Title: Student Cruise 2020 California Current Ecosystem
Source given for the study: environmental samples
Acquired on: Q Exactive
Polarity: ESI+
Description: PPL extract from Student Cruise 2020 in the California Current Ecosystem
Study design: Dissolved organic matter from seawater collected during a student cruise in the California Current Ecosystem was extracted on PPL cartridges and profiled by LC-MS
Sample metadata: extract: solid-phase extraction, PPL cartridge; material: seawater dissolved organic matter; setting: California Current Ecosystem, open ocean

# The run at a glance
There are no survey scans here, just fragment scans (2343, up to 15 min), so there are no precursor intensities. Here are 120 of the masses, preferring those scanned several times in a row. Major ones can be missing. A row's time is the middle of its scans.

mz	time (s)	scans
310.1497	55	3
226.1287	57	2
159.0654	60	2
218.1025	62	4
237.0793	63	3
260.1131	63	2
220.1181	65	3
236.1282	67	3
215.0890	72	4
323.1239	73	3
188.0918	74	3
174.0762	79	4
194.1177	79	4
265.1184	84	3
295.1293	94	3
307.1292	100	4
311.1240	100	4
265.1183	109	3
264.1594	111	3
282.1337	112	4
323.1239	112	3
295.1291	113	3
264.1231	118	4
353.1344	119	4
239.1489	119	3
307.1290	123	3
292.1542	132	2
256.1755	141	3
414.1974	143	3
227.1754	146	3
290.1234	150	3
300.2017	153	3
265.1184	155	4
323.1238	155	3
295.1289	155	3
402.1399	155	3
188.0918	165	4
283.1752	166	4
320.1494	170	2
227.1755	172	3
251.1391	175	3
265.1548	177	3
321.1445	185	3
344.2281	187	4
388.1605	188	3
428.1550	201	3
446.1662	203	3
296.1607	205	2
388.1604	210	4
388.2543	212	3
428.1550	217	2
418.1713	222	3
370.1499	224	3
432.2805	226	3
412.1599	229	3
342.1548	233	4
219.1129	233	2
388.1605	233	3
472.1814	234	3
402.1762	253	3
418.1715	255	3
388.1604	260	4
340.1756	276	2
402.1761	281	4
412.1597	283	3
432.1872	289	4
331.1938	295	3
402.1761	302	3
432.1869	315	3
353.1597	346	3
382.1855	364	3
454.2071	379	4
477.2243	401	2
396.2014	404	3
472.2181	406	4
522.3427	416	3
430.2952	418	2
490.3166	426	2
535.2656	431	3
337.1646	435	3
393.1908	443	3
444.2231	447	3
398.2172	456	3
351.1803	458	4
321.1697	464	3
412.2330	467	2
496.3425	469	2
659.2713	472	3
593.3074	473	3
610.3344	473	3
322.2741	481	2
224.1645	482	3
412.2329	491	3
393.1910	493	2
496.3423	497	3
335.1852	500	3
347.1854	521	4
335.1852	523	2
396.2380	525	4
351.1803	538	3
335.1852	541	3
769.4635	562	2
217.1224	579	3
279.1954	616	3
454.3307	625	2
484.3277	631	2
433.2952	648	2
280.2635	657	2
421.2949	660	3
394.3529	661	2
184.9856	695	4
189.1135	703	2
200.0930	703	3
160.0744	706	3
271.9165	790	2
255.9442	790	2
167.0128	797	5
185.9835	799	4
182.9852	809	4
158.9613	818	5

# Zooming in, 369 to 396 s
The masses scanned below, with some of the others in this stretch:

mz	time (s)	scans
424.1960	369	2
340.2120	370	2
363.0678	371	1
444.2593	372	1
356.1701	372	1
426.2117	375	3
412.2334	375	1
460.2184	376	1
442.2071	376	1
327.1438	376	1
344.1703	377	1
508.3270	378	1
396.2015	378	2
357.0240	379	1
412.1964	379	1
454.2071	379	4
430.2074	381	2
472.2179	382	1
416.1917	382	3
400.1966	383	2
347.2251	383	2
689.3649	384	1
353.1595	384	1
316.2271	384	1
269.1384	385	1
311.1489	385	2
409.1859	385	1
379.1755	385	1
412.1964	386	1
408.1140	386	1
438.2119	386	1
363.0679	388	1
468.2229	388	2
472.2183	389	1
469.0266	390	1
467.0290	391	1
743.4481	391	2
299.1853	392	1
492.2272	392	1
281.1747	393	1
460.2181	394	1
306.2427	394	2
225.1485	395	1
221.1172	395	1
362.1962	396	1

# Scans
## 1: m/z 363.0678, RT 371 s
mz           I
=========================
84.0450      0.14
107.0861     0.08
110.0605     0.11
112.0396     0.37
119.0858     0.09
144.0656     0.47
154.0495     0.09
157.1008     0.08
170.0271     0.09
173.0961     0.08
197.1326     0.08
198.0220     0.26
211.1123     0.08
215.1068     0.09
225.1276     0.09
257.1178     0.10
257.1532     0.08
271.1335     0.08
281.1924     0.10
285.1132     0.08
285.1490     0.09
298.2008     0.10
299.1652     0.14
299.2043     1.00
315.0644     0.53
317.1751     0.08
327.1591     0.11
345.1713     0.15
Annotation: Fragments with one fitting formula: 119.0858 C9H11+, 112.0396 C5H6NO2+, 110.0605 C6H8NO+, 107.0861 C8H11+, 84.0450 C4H6NO+.

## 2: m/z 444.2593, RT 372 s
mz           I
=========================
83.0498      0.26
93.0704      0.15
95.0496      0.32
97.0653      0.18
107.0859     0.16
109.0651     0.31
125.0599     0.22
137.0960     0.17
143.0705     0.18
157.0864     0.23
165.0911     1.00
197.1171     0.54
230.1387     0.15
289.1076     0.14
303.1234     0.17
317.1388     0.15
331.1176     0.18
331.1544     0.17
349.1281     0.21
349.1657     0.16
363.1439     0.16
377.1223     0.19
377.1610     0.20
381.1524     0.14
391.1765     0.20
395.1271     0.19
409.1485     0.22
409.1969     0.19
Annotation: Likely formula C22H34O8 ([M+NH4]+, ion C22H38NO8+). Confidence 0.94.
Fragment ions:
- m/z 83.0498 C5H7O+
- m/z 93.0704 C7H9+
- m/z 95.0496 C6H7O+
- m/z 97.0653 C6H9O+
- m/z 107.0859 C8H11+
- m/z 109.0651 C7H9O+
- m/z 125.0599 C7H9O2+
- m/z 137.0960 C9H13O+
- m/z 143.0705 C7H11O3+
- m/z 157.0864 C8H13O3+
- m/z 165.0911 C10H13O2+
- m/z 197.1171 C11H17O3+
- m/z 230.1387 C11H20NO4+
- m/z 331.1544 C19H23O5+
- m/z 349.1657 C19H25O6+

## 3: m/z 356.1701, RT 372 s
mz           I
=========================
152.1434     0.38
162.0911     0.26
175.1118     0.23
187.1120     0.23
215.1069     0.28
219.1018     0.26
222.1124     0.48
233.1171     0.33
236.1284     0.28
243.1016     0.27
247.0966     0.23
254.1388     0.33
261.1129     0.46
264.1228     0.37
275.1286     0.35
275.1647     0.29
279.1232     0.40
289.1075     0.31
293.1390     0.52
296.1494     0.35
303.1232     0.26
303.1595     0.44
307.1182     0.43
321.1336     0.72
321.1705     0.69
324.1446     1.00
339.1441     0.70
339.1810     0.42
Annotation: Composition C17H26NO7+; not identified further. Confidence 1.00.
Fragment ions:
- m/z 152.1434 C10H18N+
- m/z 162.0911 C10H12NO+
- m/z 175.1118 C12H15O+
- m/z 187.1120 C13H15O+
- m/z 215.1069 C14H15O2+
- m/z 219.1018 C13H15O3+
- m/z 222.1124 C12H16NO3+
- m/z 236.1284 C13H18NO3+
- m/z 243.1016 C15H15O3+
- m/z 247.0966 C14H15O4+
- m/z 254.1388 C13H20NO4+
- m/z 261.1129 C15H17O4+
- m/z 275.1286 C16H19O4+
- m/z 279.1232 C15H19O5+
- m/z 289.1075 C16H17O5+
- m/z 293.1390 C16H21O5+
- m/z 303.1232 C17H19O5+
- m/z 307.1182 C16H19O6+
- m/z 324.1446 C16H22NO6+

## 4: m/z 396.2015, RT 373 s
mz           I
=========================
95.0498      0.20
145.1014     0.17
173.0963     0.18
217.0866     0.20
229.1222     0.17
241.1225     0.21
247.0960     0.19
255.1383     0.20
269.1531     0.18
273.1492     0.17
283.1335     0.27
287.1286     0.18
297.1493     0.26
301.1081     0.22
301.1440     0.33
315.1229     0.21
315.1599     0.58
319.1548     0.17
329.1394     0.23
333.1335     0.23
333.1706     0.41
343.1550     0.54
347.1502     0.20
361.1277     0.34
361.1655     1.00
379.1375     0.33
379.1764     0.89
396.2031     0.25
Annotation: Likely formula C20H26O7 ([M+NH4]+, ion C20H30NO7+). Confidence 0.96.
Fragment ions:
- m/z 95.0498 C6H7O+
- m/z 173.0963 C12H13O+
- m/z 217.0866 C13H13O3+
- m/z 255.1383 C17H19O2+
- m/z 273.1492 C17H21O3+
- m/z 283.1335 C18H19O3+
- m/z 287.1286 C17H19O4+
- m/z 297.1493 C19H21O3+
- m/z 301.1081 C17H17O5+
- m/z 301.1440 C18H21O4+
- m/z 315.1599 C19H23O4+
- m/z 319.1548 C18H23O5+
- m/z 329.1394 C19H21O5+
- m/z 333.1706 C19H25O5+
- m/z 343.1550 C20H23O5+
- m/z 347.1502 C19H23O6+
- m/z 361.1655 C20H25O6+
- m/z 379.1764 C20H27O7+
- m/z 396.2031 precursor

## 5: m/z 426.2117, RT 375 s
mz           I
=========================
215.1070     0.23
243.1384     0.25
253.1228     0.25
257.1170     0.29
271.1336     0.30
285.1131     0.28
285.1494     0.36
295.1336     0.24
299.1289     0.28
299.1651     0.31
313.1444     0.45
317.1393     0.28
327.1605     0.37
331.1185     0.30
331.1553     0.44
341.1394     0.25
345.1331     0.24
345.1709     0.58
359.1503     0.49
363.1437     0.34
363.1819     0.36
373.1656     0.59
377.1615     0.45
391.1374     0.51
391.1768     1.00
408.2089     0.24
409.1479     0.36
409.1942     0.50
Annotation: Likely formula C21H28O8 ([M+NH4]+, ion C21H32NO8+). Confidence 0.96.
Fragment ions:
- m/z 215.1070 C14H15O2+
- m/z 243.1384 C16H19O2+
- m/z 285.1494 C18H21O3+
- m/z 295.1336 C19H19O3+
- m/z 299.1289 C18H19O4+
- m/z 299.1651 C19H23O3+
- m/z 313.1444 C19H21O4+
- m/z 317.1393 C18H21O5+
- m/z 327.1605 C20H23O4+
- m/z 331.1185 C18H19O6+
- m/z 331.1553 C19H23O5+
- m/z 341.1394 C20H21O5+
- m/z 345.1709 C20H25O5+
- m/z 359.1503 C20H23O6+
- m/z 363.1819 C20H27O6+
- m/z 373.1656 C21H25O6+
- m/z 377.1615 C20H25O7+
- m/z 391.1768 C21H27O7+

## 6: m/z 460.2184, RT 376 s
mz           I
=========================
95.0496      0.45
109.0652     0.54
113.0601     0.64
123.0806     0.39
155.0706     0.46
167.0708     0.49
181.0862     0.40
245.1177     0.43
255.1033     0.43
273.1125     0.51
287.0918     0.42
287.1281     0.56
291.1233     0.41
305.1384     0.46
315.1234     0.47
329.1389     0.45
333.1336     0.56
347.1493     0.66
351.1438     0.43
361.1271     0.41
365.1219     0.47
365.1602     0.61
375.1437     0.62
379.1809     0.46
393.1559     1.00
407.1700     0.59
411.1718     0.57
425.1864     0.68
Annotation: Likely formula C21H30O10 ([M+NH4]+, ion C21H34NO10+). Confidence 0.92.
Fragment ions:
- m/z 95.0496 C6H7O+
- m/z 109.0652 C7H9O+
- m/z 113.0601 C6H9O2+
- m/z 123.0806 C8H11O+
- m/z 155.0706 C8H11O3+
- m/z 167.0708 C9H11O3+
- m/z 181.0862 C10H13O3+
- m/z 245.1177 C15H17O3+
- m/z 315.1234 C18H19O5+
- m/z 329.1389 C19H21O5+
- m/z 365.1602 C19H25O7+
- m/z 393.1559 C20H25O8+

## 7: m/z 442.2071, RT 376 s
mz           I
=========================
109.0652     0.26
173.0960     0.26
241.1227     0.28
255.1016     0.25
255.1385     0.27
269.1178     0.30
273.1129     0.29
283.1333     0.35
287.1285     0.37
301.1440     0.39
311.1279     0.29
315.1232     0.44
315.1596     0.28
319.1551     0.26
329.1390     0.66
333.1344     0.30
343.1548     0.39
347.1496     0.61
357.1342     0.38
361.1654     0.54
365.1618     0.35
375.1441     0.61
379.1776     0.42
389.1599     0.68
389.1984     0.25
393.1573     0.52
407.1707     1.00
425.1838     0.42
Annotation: Likely formula C21H28O9 ([M+NH4]+, ion C21H32NO9+). Confidence 0.96.
Fragment ions:
- m/z 109.0652 C7H9O+
- m/z 173.0960 C12H13O+
- m/z 241.1227 C16H17O2+
- m/z 283.1333 C18H19O3+
- m/z 301.1440 C18H21O4+
- m/z 315.1232 C18H19O5+
- m/z 315.1596 C19H23O4+
- m/z 319.1551 C18H23O5+
- m/z 329.1390 C19H21O5+
- m/z 333.1344 C18H21O6+
- m/z 343.1548 C20H23O5+
- m/z 347.1496 C19H23O6+
- m/z 357.1342 C20H21O6+
- m/z 361.1654 C20H25O6+
- m/z 365.1618 C19H25O7+
- m/z 379.1776 C20H27O7+
- m/z 407.1707 C21H27O8+

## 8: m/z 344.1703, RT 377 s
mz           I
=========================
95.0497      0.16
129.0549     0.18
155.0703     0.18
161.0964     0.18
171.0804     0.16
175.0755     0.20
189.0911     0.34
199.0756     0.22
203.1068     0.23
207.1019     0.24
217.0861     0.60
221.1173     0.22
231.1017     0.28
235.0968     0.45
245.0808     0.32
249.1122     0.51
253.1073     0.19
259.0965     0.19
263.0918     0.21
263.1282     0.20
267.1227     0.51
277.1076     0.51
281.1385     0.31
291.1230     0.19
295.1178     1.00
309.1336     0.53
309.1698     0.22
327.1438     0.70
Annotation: Likely formula C16H22O7 ([M+NH4]+, ion C16H26NO7+). Confidence 0.99.
Fragment ions:
- m/z 95.0497 C6H7O+
- m/z 129.0549 C6H9O3+
- m/z 155.0703 C8H11O3+
- m/z 161.0964 C11H13O+
- m/z 171.0804 C12H11O+
- m/z 175.0755 C11H11O2+
- m/z 189.0911 C12H13O2+
- m/z 199.0756 C13H11O2+
- m/z 203.1068 C13H15O2+
- m/z 207.1019 C12H15O3+
- m/z 217.0861 C13H13O3+
- m/z 221.1173 C13H17O3+
- m/z 231.1017 C14H15O3+
- m/z 235.0968 C13H15O4+
- m/z 249.1122 C14H17O4+
- m/z 253.1073 C13H17O5+
- m/z 263.0918 C14H15O5+
- m/z 263.1282 C15H19O4+
- m/z 277.1076 C15H17O5+
- m/z 291.1230 C16H19O5+
- m/z 309.1336 C16H21O6+

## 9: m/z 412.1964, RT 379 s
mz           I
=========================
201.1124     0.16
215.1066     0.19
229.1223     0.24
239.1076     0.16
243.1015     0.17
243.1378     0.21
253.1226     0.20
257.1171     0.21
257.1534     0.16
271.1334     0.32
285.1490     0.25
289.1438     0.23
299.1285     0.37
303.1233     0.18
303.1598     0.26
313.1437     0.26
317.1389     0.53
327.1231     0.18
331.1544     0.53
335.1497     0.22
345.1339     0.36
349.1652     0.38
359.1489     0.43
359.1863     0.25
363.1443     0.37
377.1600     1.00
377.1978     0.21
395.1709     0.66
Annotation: Likely formula C20H26O8 ([M+NH4]+, ion C20H30NO8+). Confidence 0.93.
Fragment ions:
- m/z 201.1124 C10H17O4+
- m/z 229.1223 C15H17O2+
- m/z 253.1226 C17H17O2+
- m/z 271.1334 C17H19O3+
- m/z 285.1490 C18H21O3+
- m/z 289.1438 C17H21O4+
- m/z 299.1285 C18H19O4+
- m/z 303.1233 C17H19O5+
- m/z 303.1598 C18H23O4+
- m/z 317.1389 C18H21O5+
- m/z 327.1231 C19H19O5+
- m/z 331.1544 C19H23O5+
- m/z 335.1497 C18H23O6+
- m/z 345.1339 C19H21O6+
- m/z 349.1652 C19H25O6+
- m/z 363.1443 C19H23O7+
- m/z 377.1600 C20H25O7+
- m/z 395.1709 C20H27O8+

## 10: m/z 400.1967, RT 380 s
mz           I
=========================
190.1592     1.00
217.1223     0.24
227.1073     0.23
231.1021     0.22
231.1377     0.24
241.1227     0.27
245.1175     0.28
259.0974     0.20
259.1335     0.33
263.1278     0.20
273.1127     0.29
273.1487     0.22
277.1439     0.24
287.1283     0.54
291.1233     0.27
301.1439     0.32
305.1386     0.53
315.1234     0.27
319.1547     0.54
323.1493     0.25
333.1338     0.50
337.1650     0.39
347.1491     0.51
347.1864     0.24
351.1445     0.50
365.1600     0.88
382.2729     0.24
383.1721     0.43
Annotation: Composition C19H30NO8+; not identified further. Confidence 1.00.
Fragment ions:
- m/z 190.1592 C13H20N+
- m/z 217.1223 C14H17O2+
- m/z 241.1227 C16H17O2+
- m/z 259.1335 C16H19O3+
- m/z 273.1127 C16H17O4+
- m/z 273.1487 C17H21O3+
- m/z 277.1439 C16H21O4+
- m/z 287.1283 C17H19O4+
- m/z 291.1233 C16H19O5+
- m/z 301.1439 C18H21O4+
- m/z 305.1386 C17H21O5+
- m/z 315.1234 C18H19O5+
- m/z 319.1547 C18H23O5+
- m/z 323.1493 C17H23O6+
- m/z 333.1338 C18H21O6+
- m/z 337.1650 C18H25O6+
- m/z 351.1445 C18H23O7+
- m/z 365.1600 C19H25O7+
- m/z 383.1721 C19H27O8+

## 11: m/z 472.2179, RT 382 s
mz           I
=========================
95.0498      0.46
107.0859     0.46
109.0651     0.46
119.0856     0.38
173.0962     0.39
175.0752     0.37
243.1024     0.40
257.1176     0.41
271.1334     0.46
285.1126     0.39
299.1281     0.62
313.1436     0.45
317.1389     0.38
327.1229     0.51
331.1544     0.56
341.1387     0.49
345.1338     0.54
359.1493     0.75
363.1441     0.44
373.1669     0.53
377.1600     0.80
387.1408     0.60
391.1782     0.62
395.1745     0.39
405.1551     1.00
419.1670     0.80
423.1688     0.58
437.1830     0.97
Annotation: Likely formula C22H30O10 ([M+NH4]+, ion C22H34NO10+). Confidence 0.95.
Fragment ions:
- m/z 95.0498 C6H7O+
- m/z 107.0859 C8H11+
- m/z 109.0651 C7H9O+
- m/z 119.0856 C9H11+
- m/z 173.0962 C12H13O+
- m/z 175.0752 C11H11O2+
- m/z 243.1024 C15H15O3+
- m/z 257.1176 C16H17O3+
- m/z 345.1338 C19H21O6+
- m/z 373.1669 C21H25O6+
- m/z 377.1600 C20H25O7+
- m/z 405.1551 C21H25O8+
- m/z 437.1830 C22H29O9+

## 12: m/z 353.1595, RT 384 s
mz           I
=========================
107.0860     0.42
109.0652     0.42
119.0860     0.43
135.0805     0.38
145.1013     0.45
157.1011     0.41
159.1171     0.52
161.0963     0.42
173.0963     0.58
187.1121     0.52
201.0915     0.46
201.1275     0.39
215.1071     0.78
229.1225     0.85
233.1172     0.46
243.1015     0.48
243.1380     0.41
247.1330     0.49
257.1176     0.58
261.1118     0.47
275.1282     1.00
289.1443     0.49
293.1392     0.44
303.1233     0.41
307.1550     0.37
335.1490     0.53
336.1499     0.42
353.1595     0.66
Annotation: Likely formula C18H24O7 ([M+H]+, ion C18H25O7+). Confidence 0.94.
Fragment ions:
- m/z 107.0860 C8H11+
- m/z 109.0652 C7H9O+
- m/z 119.0860 C9H11+
- m/z 135.0805 C9H11O+
- m/z 157.1011 C12H13+
- m/z 159.1171 C12H15+
- m/z 161.0963 C11H13O+
- m/z 173.0963 C12H13O+
- m/z 187.1121 C13H15O+
- m/z 201.0915 C13H13O2+
- m/z 201.1275 C14H17O+
- m/z 215.1071 C14H15O2+
- m/z 229.1225 C15H17O2+
- m/z 233.1172 C14H17O3+
- m/z 243.1380 C16H19O2+
- m/z 247.1330 C15H19O3+
- m/z 257.1176 C16H17O3+
- m/z 275.1282 C16H19O4+
- m/z 289.1443 C17H21O4+
- m/z 293.1392 C16H21O5+
- m/z 303.1233 C17H19O5+
- m/z 307.1550 C17H23O5+
- m/z 353.1595 precursor

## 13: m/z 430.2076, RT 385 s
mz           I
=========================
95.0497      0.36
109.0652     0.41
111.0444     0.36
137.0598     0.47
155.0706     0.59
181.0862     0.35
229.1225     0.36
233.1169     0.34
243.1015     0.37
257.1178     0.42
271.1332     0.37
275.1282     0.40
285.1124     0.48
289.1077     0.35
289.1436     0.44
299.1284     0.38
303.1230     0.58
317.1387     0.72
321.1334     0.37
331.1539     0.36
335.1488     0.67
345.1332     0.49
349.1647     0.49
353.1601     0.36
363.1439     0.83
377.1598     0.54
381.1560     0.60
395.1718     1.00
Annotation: Likely formula C20H28O9 ([M+NH4]+, ion C20H32NO9+). Confidence 0.95.
Fragment ions:
- m/z 95.0497 C6H7O+
- m/z 109.0652 C7H9O+
- m/z 111.0444 C6H7O2+
- m/z 137.0598 C8H9O2+
- m/z 155.0706 C8H11O3+
- m/z 181.0862 C10H13O3+
- m/z 229.1225 C15H17O2+
- m/z 271.1332 C17H19O3+
- m/z 285.1124 C17H17O4+
- m/z 299.1284 C18H19O4+
- m/z 303.1230 C17H19O5+
- m/z 317.1387 C18H21O5+
- m/z 353.1601 C18H25O7+
- m/z 381.1560 C19H25O8+
- m/z 395.1718 C20H27O8+

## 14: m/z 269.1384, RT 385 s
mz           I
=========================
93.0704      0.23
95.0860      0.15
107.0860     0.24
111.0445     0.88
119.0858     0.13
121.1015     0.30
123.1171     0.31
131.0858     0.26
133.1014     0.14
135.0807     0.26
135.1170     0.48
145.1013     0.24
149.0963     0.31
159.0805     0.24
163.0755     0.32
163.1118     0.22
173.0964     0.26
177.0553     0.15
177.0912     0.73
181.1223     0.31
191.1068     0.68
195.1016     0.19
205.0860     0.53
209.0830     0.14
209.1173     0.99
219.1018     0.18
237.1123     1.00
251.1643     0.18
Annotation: Likely formula C14H20O5 ([M+H]+, ion C14H21O5+). Confidence 0.96.
Fragment ions:
- m/z 93.0704 C7H9+
- m/z 95.0860 C7H11+
- m/z 107.0860 C8H11+
- m/z 111.0445 C6H7O2+
- m/z 119.0858 C9H11+
- m/z 121.1015 C9H13+
- m/z 123.1171 C9H15+
- m/z 131.0858 C10H11+
- m/z 135.0807 C9H11O+
- m/z 135.1170 C10H15+
- m/z 149.0963 C10H13O+
- m/z 159.0805 C11H11O+
- m/z 163.0755 C10H11O2+
- m/z 163.1118 C11H15O+
- m/z 173.0964 C12H13O+
- m/z 177.0912 C11H13O2+
- m/z 181.1223 C11H17O2+
- m/z 191.1068 C12H15O2+
- m/z 195.1016 C11H15O3+
- m/z 205.0860 C12H13O3+
- m/z 209.1173 C12H17O3+
- m/z 219.1018 C13H15O3+
- m/z 237.1123 C13H17O4+

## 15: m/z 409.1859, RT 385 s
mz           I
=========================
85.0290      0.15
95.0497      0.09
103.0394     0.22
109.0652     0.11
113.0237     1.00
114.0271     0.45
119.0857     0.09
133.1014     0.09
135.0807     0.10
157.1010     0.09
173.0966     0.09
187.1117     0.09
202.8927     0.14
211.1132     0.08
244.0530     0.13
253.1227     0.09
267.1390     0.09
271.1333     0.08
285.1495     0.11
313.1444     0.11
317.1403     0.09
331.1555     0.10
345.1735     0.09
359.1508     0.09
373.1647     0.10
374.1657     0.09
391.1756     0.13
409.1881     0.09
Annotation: Composition C21H29O8+; not identified further. Confidence 0.98.
Fragment ions:
- m/z 85.0290 C4H5O2+
- m/z 95.0497 C6H7O+
- m/z 103.0394 C4H7O3+
- m/z 109.0652 C7H9O+
- m/z 113.0237 C5H5O3+
- m/z 119.0857 C9H11+
- m/z 135.0807 C9H11O+
- m/z 157.1010 C12H13+
- m/z 173.0966 C12H13O+
- m/z 187.1117 C13H15O+
- m/z 211.1132 C15H15O+
- m/z 267.1390 C18H19O2+
- m/z 271.1333 C17H19O3+
- m/z 285.1495 C18H21O3+
- m/z 313.1444 C19H21O4+
- m/z 317.1403 C18H21O5+
- m/z 331.1555 C19H23O5+
- m/z 359.1508 C20H23O6+
- m/z 391.1756 C21H27O7+
- m/z 409.1881 precursor

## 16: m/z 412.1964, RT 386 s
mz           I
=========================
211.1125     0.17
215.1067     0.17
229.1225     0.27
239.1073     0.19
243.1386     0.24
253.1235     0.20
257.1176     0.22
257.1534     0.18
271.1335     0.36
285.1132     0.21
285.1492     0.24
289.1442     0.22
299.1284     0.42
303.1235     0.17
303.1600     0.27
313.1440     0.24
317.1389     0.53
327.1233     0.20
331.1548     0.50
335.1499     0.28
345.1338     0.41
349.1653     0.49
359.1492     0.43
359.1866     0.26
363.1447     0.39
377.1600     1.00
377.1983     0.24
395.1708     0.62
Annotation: Likely formula C20H26O8 ([M+NH4]+, ion C20H30NO8+). Confidence 0.98.
Fragment ions:
- m/z 211.1125 C15H15O+
- m/z 215.1067 C14H15O2+
- m/z 229.1225 C15H17O2+
- m/z 243.1386 C16H19O2+
- m/z 253.1235 C17H17O2+
- m/z 271.1335 C17H19O3+
- m/z 285.1132 C17H17O4+
- m/z 285.1492 C18H21O3+
- m/z 289.1442 C17H21O4+
- m/z 299.1284 C18H19O4+
- m/z 303.1235 C17H19O5+
- m/z 303.1600 C18H23O4+
- m/z 313.1440 C19H21O4+
- m/z 317.1389 C18H21O5+
- m/z 327.1233 C19H19O5+
- m/z 331.1548 C19H23O5+
- m/z 335.1499 C18H23O6+
- m/z 345.1338 C19H21O6+
- m/z 349.1653 C19H25O6+
- m/z 363.1447 C19H23O7+
- m/z 377.1600 C20H25O7+
- m/z 395.1708 C20H27O8+

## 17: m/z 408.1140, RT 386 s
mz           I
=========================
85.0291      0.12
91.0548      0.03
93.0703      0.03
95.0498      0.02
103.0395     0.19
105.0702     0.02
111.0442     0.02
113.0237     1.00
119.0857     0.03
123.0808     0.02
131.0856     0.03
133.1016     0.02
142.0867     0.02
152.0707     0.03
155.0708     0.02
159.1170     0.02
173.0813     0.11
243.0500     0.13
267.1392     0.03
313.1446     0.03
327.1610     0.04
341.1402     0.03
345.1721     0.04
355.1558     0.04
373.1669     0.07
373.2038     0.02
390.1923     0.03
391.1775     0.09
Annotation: Likely formula C15H18O12 ([M+NH4]+, ion C15H22NO12+). Confidence 0.94.
Fragment ions:
- m/z 85.0291 C4H5O2+
- m/z 103.0395 C4H7O3+
- m/z 113.0237 C5H5O3+
- m/z 173.0813 C8H13O4+
- m/z 243.0500 C10H11O7+

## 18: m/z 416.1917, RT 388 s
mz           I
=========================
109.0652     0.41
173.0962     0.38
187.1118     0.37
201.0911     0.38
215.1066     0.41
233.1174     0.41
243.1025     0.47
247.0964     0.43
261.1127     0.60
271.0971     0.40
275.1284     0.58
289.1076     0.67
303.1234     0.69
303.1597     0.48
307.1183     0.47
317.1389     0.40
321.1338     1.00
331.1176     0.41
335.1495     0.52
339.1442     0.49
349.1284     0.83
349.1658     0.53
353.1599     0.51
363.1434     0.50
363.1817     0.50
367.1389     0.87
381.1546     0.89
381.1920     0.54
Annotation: Likely formula C19H26O9 ([M+NH4]+, ion C19H30NO9+). Confidence 0.97.
Fragment ions:
- m/z 109.0652 C7H9O+
- m/z 173.0962 C12H13O+
- m/z 187.1118 C13H15O+
- m/z 201.0911 C13H13O2+
- m/z 215.1066 C14H15O2+
- m/z 233.1174 C14H17O3+
- m/z 271.0971 C16H15O4+
- m/z 275.1284 C16H19O4+
- m/z 289.1076 C16H17O5+
- m/z 303.1234 C17H19O5+
- m/z 303.1597 C18H23O4+
- m/z 307.1183 C16H19O6+
- m/z 317.1389 C18H21O5+
- m/z 321.1338 C17H21O6+
- m/z 335.1495 C18H23O6+
- m/z 353.1599 C18H25O7+

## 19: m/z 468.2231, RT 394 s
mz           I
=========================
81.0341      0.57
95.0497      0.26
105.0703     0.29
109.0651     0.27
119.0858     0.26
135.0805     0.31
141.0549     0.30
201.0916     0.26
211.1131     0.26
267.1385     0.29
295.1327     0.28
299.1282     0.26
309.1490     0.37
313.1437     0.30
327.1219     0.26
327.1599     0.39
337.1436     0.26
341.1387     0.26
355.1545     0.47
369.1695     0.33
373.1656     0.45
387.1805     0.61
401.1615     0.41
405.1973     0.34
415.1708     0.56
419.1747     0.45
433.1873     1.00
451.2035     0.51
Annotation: Likely formula C23H30O9 ([M+NH4]+, ion C23H34NO9+). Confidence 0.92.
Fragment ions:
- m/z 81.0341 C5H5O+
- m/z 95.0497 C6H7O+
- m/z 105.0703 C8H9+
- m/z 109.0651 C7H9O+
- m/z 119.0858 C9H11+
- m/z 135.0805 C9H11O+
- m/z 141.0549 C7H9O3+
- m/z 201.0916 C13H13O2+
- m/z 211.1131 C15H15O+
- m/z 309.1490 C20H21O3+
- m/z 327.1599 C20H23O4+
- m/z 355.1545 C21H23O5+
- m/z 373.1656 C21H25O6+
- m/z 401.1615 C22H25O7+
- m/z 433.1873 C23H29O8+

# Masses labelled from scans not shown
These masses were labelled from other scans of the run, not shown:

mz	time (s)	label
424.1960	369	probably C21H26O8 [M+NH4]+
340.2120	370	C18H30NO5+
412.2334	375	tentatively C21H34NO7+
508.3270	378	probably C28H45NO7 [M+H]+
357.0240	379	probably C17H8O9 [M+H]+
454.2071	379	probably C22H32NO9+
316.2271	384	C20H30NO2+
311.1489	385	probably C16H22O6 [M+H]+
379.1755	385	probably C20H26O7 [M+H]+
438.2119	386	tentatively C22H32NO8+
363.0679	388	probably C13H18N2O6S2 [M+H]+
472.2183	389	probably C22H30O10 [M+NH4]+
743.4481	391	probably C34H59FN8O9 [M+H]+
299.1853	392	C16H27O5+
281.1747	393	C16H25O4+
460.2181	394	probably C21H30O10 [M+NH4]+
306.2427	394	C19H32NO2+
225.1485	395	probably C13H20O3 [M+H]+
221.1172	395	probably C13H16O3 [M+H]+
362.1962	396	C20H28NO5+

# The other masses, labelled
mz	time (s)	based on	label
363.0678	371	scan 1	no label
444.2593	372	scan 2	probably C22H34O8 [M+NH4]+
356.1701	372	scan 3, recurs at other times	C17H26NO7+ (perhaps background, or a peak's tail)
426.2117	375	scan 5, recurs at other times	probably C21H28O8 [M+NH4]+ (perhaps background, or a peak's tail)
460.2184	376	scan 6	probably C21H30O10 [M+NH4]+
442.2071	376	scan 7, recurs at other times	probably C21H28O9 [M+NH4]+ (perhaps background, or a peak's tail)
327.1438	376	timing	probably [M+H]+ of the molecule that gives 344.1703 (C16H22O7)
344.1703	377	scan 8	probably C16H22O7 [M+NH4]+
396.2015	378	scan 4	probably C20H26O7 [M+NH4]+
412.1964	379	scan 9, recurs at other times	probably C20H26O8 [M+NH4]+ (perhaps background, or a peak's tail)
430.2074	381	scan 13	probably C20H28O9 [M+NH4]+
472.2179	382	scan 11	probably C22H30O10 [M+NH4]+
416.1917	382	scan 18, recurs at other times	probably C19H26O9 [M+NH4]+ (perhaps background, or a peak's tail)
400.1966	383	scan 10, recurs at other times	C19H30NO8+ (perhaps background, or a peak's tail)
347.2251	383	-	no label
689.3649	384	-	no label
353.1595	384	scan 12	probably C18H24O7 [M+H]+
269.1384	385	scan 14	probably C14H20O5 [M+H]+
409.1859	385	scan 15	C21H29O8+
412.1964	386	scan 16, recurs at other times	probably C20H26O8 [M+NH4]+ (perhaps background, or a peak's tail)
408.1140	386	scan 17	probably C15H18O12 [M+NH4]+
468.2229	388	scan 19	probably C23H30O9 [M+NH4]+
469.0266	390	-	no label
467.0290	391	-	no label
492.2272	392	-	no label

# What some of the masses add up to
- At 377 s, 2 masses probably come from one molecule, C16H22O7: 344.1703 [M+NH4]+ and 327.1438 [M+H]+.